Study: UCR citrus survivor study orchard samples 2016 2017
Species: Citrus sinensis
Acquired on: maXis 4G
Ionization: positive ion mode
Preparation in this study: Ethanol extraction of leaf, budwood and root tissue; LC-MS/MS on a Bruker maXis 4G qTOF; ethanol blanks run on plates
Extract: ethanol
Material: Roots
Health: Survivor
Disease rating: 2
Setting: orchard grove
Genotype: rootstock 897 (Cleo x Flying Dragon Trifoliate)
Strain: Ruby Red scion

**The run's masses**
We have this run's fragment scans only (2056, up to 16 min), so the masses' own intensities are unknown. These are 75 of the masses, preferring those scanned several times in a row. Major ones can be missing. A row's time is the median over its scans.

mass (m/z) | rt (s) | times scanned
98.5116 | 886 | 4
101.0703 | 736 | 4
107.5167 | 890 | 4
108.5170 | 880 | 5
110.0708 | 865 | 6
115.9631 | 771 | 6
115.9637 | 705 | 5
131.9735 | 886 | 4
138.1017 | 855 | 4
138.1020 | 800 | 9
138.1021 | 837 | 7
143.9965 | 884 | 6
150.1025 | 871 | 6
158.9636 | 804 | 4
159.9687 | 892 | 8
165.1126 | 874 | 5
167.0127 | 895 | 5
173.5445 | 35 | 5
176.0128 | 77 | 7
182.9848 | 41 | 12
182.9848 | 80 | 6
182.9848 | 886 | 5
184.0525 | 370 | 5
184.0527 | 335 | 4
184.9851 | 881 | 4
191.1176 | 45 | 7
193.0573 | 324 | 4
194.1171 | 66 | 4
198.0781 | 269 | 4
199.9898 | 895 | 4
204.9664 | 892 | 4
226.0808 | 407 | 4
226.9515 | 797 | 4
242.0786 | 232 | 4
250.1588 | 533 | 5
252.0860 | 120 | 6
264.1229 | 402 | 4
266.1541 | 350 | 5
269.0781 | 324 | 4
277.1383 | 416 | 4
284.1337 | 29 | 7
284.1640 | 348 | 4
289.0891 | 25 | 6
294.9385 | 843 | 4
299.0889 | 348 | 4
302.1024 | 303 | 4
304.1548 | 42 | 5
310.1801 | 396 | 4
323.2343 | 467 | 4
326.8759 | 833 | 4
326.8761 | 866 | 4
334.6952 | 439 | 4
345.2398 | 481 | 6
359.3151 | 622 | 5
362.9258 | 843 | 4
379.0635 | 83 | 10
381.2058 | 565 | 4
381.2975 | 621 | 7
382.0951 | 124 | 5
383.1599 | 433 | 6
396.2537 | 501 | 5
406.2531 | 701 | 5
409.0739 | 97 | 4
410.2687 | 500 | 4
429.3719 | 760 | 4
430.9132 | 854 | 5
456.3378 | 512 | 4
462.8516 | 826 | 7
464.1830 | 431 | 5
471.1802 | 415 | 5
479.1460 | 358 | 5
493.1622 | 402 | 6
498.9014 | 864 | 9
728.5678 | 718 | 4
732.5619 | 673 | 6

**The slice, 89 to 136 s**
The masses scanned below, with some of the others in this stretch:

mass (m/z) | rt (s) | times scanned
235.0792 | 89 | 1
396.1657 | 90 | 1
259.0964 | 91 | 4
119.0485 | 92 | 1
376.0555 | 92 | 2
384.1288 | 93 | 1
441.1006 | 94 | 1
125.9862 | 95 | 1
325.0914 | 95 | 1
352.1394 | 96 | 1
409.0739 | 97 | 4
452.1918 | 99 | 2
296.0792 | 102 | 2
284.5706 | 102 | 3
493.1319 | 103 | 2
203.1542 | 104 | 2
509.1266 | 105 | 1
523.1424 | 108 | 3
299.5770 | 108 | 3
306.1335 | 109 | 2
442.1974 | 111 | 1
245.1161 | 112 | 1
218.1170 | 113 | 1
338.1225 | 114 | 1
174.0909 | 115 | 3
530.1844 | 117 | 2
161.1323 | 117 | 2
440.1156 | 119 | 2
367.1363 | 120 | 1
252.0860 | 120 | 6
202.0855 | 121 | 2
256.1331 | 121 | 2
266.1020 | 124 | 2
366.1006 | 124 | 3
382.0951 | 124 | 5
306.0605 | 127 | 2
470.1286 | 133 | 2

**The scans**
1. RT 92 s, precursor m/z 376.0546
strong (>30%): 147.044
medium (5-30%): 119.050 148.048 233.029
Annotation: Formula candidates: C12H15N3O9P+, score 0.28.

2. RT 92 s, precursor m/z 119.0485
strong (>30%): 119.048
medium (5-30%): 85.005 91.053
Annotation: Composition C8H7O+; not identified further. This scan alone may not settle the call.

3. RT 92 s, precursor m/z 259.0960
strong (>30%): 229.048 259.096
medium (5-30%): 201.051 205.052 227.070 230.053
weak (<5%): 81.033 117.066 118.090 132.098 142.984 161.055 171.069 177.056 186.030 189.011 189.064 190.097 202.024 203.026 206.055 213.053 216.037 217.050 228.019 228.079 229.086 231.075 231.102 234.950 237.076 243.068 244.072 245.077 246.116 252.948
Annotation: Likely formula C15H14O4 ([M+H]+, ion C15H15O4+). Estimated probability 0.85.
Possible structures for C15H14O4 [M+H]+ (probability):
- Xanthoxyletin, COc1c2c(cc3oc(=O)ccc13)OC(C)(C)C=C2 (24%)
- 5-Methoxyseselin, COc1cc2c(c3oc(=O)ccc13)C=CC(C)(C)O2 (7%)
- other (69%)
Assigned peaks:
- 259.096 C15H15O4+ (precursor)
- 231.102 C14H15O3+ (CO lost)
- 229.086 C14H13O3+ (CH2O lost)
- 229.048 C13H9O4+ (C2H6 lost)
- 227.070 C14H11O3+ (CH4O lost)
- 217.050 C12H9O4+ (C3H6 lost)
- 213.053 C13H9O3+ (C2H6O lost)
- 177.056 C10H9O3+ (C5H6O lost)
- 81.033 C5H5O+ (C10H10O3 lost)

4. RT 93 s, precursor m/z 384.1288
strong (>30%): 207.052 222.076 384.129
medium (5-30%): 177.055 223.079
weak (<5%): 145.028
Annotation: Likely formula C17H21NO9 ([M+H]+, ion C17H22NO9+). Estimated probability 0.84.
Assigned peaks:
- 384.129 C17H22NO9+ (precursor)
- 222.076 C11H12NO4+ (C6H10O5 lost)
- 177.055 C10H9O3+
- 145.028 C9H5O2+

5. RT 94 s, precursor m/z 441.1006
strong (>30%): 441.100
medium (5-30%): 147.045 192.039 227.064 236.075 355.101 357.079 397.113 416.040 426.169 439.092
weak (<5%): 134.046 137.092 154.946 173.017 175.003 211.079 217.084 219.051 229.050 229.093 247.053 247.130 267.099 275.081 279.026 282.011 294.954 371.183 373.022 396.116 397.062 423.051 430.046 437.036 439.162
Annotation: Ion formula probably C17H22NaO12+. This scan alone may not settle the call.

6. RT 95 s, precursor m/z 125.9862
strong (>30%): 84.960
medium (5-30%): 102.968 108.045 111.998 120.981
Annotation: Likely calcium adduct ion: CaC3H4NO2+. Estimated probability 0.65.

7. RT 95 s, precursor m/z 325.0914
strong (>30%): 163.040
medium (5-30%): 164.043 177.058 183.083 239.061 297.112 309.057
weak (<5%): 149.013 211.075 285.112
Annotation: Likely formula C15H16O8 ([M+H]+, ion C15H17O8+). This scan alone may not settle the call. Estimated probability 0.75.
Assigned peaks:
- 309.057 C14H13O8+ (CH4 lost)
- 211.075 C14H11O2+
- 163.040 C9H7O3+ (C6H10O5 lost)

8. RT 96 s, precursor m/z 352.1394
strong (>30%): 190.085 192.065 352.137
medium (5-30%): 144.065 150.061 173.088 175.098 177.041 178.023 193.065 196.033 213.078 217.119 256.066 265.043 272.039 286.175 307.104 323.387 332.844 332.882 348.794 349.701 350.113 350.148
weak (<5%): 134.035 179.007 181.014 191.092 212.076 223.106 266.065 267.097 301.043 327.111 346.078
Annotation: Likely formula C17H21NO7 ([M+H]+, ion C17H22NO7+). This scan alone may not settle the call. Estimated probability 0.89.
Possible structures for C17H21NO7 [M+H]+ (probability):
- Cn1c(=O)cc(COC2OC(CO)C(O)C(O)C2O)c2ccccc21 (in silico) (7%)
- Cn1c(COC2OC(CO)C(O)C(O)C2O)cc(=O)c2ccccc21 (in silico) (6%)
- other (87%)
Assigned peaks:
- 352.137 C17H22NO7+ (precursor)
- 266.065 C12H12NO6+ (C5H10O lost)
- 212.076 C6H14NO7+ (C11H8 lost)
- 193.065 C14H9O+
- 192.065 C10H10NO3+ (C7H12O4 lost)
- 190.085 C11H12NO2+ (C6H10O5 lost)
- 181.014 C8H5O5+ (C9H17NO2 lost)
- 144.065 C6H10NO3+

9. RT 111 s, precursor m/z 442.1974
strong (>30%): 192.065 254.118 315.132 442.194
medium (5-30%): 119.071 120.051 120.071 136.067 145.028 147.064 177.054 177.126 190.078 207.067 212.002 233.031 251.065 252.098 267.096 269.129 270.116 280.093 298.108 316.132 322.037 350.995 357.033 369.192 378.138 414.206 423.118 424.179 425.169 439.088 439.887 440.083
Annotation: Neutral losses: NH3 to 425.169. Formula candidates: C23H28N3O6+, score 0.78. If right, neutral C23H27N3O6, [M+H]+. If C23H28N3O6+: fragment formulas: 425.169 C23H25N2O6+, 316.132 C21H18NO2+, 315.132 C17H19N2O4+, 298.108 C17H16NO4+, 280.093 C12H14N3O5+, 269.129 C16H17N2O2+, 267.096 C12H15N2O5+, 254.118 C16H16NO2+, 252.098 C11H14N3O4+, 251.065 C11H11N2O5+, 192.065 C10H10NO3+, 177.126 C12H17O+, 177.054 C10H9O3+, 147.064 C6H11O4+, 145.028 C9H5O2+, 119.071 C5H11O3+.

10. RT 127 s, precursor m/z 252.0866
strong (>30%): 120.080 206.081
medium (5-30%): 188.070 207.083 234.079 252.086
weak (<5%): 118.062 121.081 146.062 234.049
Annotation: Likely formula C12H13NO5 ([M+H]+, ion C12H14NO5+). This scan alone may not settle the call. Estimated probability 0.91.
Possible structures for C12H13NO5 [M+H]+ (probability):
- n-carboxyacetyl-d-phenylalanine, O=C(O)CC(=O)NC(Cc1ccccc1)C(=O)O (23%)
- 2-[(2-methoxy-2-oxoacetyl)amino]-3-phenylpropanoic acid, COC(=O)C(=O)NC(Cc1ccccc1)C(=O)O (in silico) (7%)
- other (70%)
Assigned peaks:
- 206.081 C11H12NO3+ (CH2O2 lost)
- 188.070 C11H10NO2+ (CH2O2 + H2O lost)
- 120.080 C8H10N+ (C4H4O5 lost)

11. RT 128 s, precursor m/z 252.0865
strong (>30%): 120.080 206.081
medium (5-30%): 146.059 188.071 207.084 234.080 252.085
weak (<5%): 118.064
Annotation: Likely n-carboxyacetyl-d-phenylalanine, O=C(O)CC(=O)NC(Cc1ccccc1)C(=O)O (C12H13NO5, [M+H]+). Estimated probability 0.74. Likely class: Carboxylic acids and derivatives.
Possible structures for C12H13NO5 [M+H]+ (probability):
- n-carboxyacetyl-d-phenylalanine, O=C(O)CC(=O)NC(Cc1ccccc1)C(=O)O (74%)
- other (26%)
Assigned peaks:
- 252.085 C12H14NO5+ (precursor)
- 206.081 C11H12NO3+ (CH2O2 lost)
- 188.071 C11H10NO2+ (CH2O2 + H2O lost)
- 146.059 C9H8NO+ (C3H6O4 lost)
- 120.080 C8H10N+ phenylalanine immonium
- 118.064 C8H8N+ (C4H6O5 lost)

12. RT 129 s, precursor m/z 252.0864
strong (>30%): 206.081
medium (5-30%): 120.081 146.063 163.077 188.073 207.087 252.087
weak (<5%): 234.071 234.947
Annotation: Tentatively n-carboxyacetyl-d-phenylalanine, O=C(O)CC(=O)NC(Cc1ccccc1)C(=O)O (C12H13NO5, [M+H]+). This scan alone may not settle the call. Estimated probability 0.63.
Possible structures for C12H13NO5 [M+H]+ (probability):
- n-carboxyacetyl-d-phenylalanine, O=C(O)CC(=O)NC(Cc1ccccc1)C(=O)O (63%)
- other (37%)
Assigned peaks:
- 252.087 C12H14NO5+ (precursor)
- 206.081 C11H12NO3+ (CH2O2 lost)
- 120.081 C8H10N+ (C4H4O5 lost)

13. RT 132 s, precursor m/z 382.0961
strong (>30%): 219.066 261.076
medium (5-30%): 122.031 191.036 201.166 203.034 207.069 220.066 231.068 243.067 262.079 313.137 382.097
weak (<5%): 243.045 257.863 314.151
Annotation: Ion formula probably C17H20NO7S+. Estimated probability 0.78.
Assigned peaks:
- 382.097 C17H20NO7S+ (precursor)
- 243.067 C11H15O4S+ (C6H5NO3 lost)
- 243.045 C14H11O2S+ (C3H9NO5 lost)
- 231.068 C10H15O4S+ (C7H5NO3 lost)
- 219.066 C12H11O4+ (C5H9NO3S lost)
- 207.069 C8H15O4S+ (C9H5NO3 lost)
- 203.034 C11H7O4+ (C6H13NO3S lost)
- 191.036 C7H11O4S+ (C10H9NO3 lost)

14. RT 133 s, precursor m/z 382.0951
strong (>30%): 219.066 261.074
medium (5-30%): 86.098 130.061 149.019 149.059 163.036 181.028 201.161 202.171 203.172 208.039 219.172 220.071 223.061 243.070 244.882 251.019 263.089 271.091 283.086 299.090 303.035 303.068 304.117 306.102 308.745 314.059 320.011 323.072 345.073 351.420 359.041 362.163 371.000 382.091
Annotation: Ion formula probably C17H20NO7S+. This scan alone may not settle the call. Estimated probability 0.77.
Assigned peaks:
- 382.091 C17H20NO7S+ (precursor)
- 304.117 C16H18NO5+ (CH2O2S lost)
- 303.068 C16H15O4S+ (CH5NO3 lost)
- 299.090 C17H15O5+
- 263.089 C14H15O5+ (C3H5NO2S lost)
- 261.074 C14H13O5+ (C3H7NO2S lost)
- 243.070 C11H15O4S+ (C6H5NO3 lost)
- 219.066 C12H11O4+ (C5H9NO3S lost)
- 149.059 C9H9O2+

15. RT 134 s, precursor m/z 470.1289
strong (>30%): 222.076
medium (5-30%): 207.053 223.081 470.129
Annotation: Ion formula probably C20H24NO12+. Estimated probability 0.79.
Assigned peaks:
- 470.129 C20H24NO12+ (precursor)
- 222.076 C11H12NO4+

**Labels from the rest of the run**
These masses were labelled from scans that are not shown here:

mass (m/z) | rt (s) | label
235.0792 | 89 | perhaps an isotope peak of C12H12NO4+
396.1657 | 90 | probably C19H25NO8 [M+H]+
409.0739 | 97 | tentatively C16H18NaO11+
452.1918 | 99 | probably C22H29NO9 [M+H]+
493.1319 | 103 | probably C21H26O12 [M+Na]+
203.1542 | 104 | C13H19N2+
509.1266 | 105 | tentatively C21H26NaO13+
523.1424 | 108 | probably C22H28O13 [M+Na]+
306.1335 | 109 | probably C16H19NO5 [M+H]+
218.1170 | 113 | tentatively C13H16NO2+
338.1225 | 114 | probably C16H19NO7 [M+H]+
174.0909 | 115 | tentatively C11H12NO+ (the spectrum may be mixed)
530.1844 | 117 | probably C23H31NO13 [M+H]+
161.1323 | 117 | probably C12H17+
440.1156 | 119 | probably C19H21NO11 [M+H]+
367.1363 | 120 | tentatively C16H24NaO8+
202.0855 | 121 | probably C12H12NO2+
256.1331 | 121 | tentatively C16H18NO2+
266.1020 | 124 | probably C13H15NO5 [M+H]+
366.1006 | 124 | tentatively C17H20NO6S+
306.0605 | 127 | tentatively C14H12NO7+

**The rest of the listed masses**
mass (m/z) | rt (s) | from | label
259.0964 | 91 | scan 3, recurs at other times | probably C15H14O4 [M+H]+ (perhaps background, or a peak's tail)
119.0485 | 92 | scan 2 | probably C8H7O+
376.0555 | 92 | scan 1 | no label
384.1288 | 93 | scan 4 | probably C17H21NO9 [M+H]+
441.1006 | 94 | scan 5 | tentatively C17H22NaO12+
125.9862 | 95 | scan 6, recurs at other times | probably a calcium adduct ion (perhaps background, or a peak's tail)
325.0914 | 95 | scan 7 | probably C15H16O8 [M+H]+
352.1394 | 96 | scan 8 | probably C17H21NO7 [M+H]+
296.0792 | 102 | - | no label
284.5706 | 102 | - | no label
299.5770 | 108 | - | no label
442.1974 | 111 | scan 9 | no label
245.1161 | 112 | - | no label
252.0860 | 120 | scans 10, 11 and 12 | likely n-carboxyacetyl-d-phenylalanine, C12H13NO5 [M+H]+
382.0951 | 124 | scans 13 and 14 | tentatively C17H20NO7S+
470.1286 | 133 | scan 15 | tentatively C20H24NO12+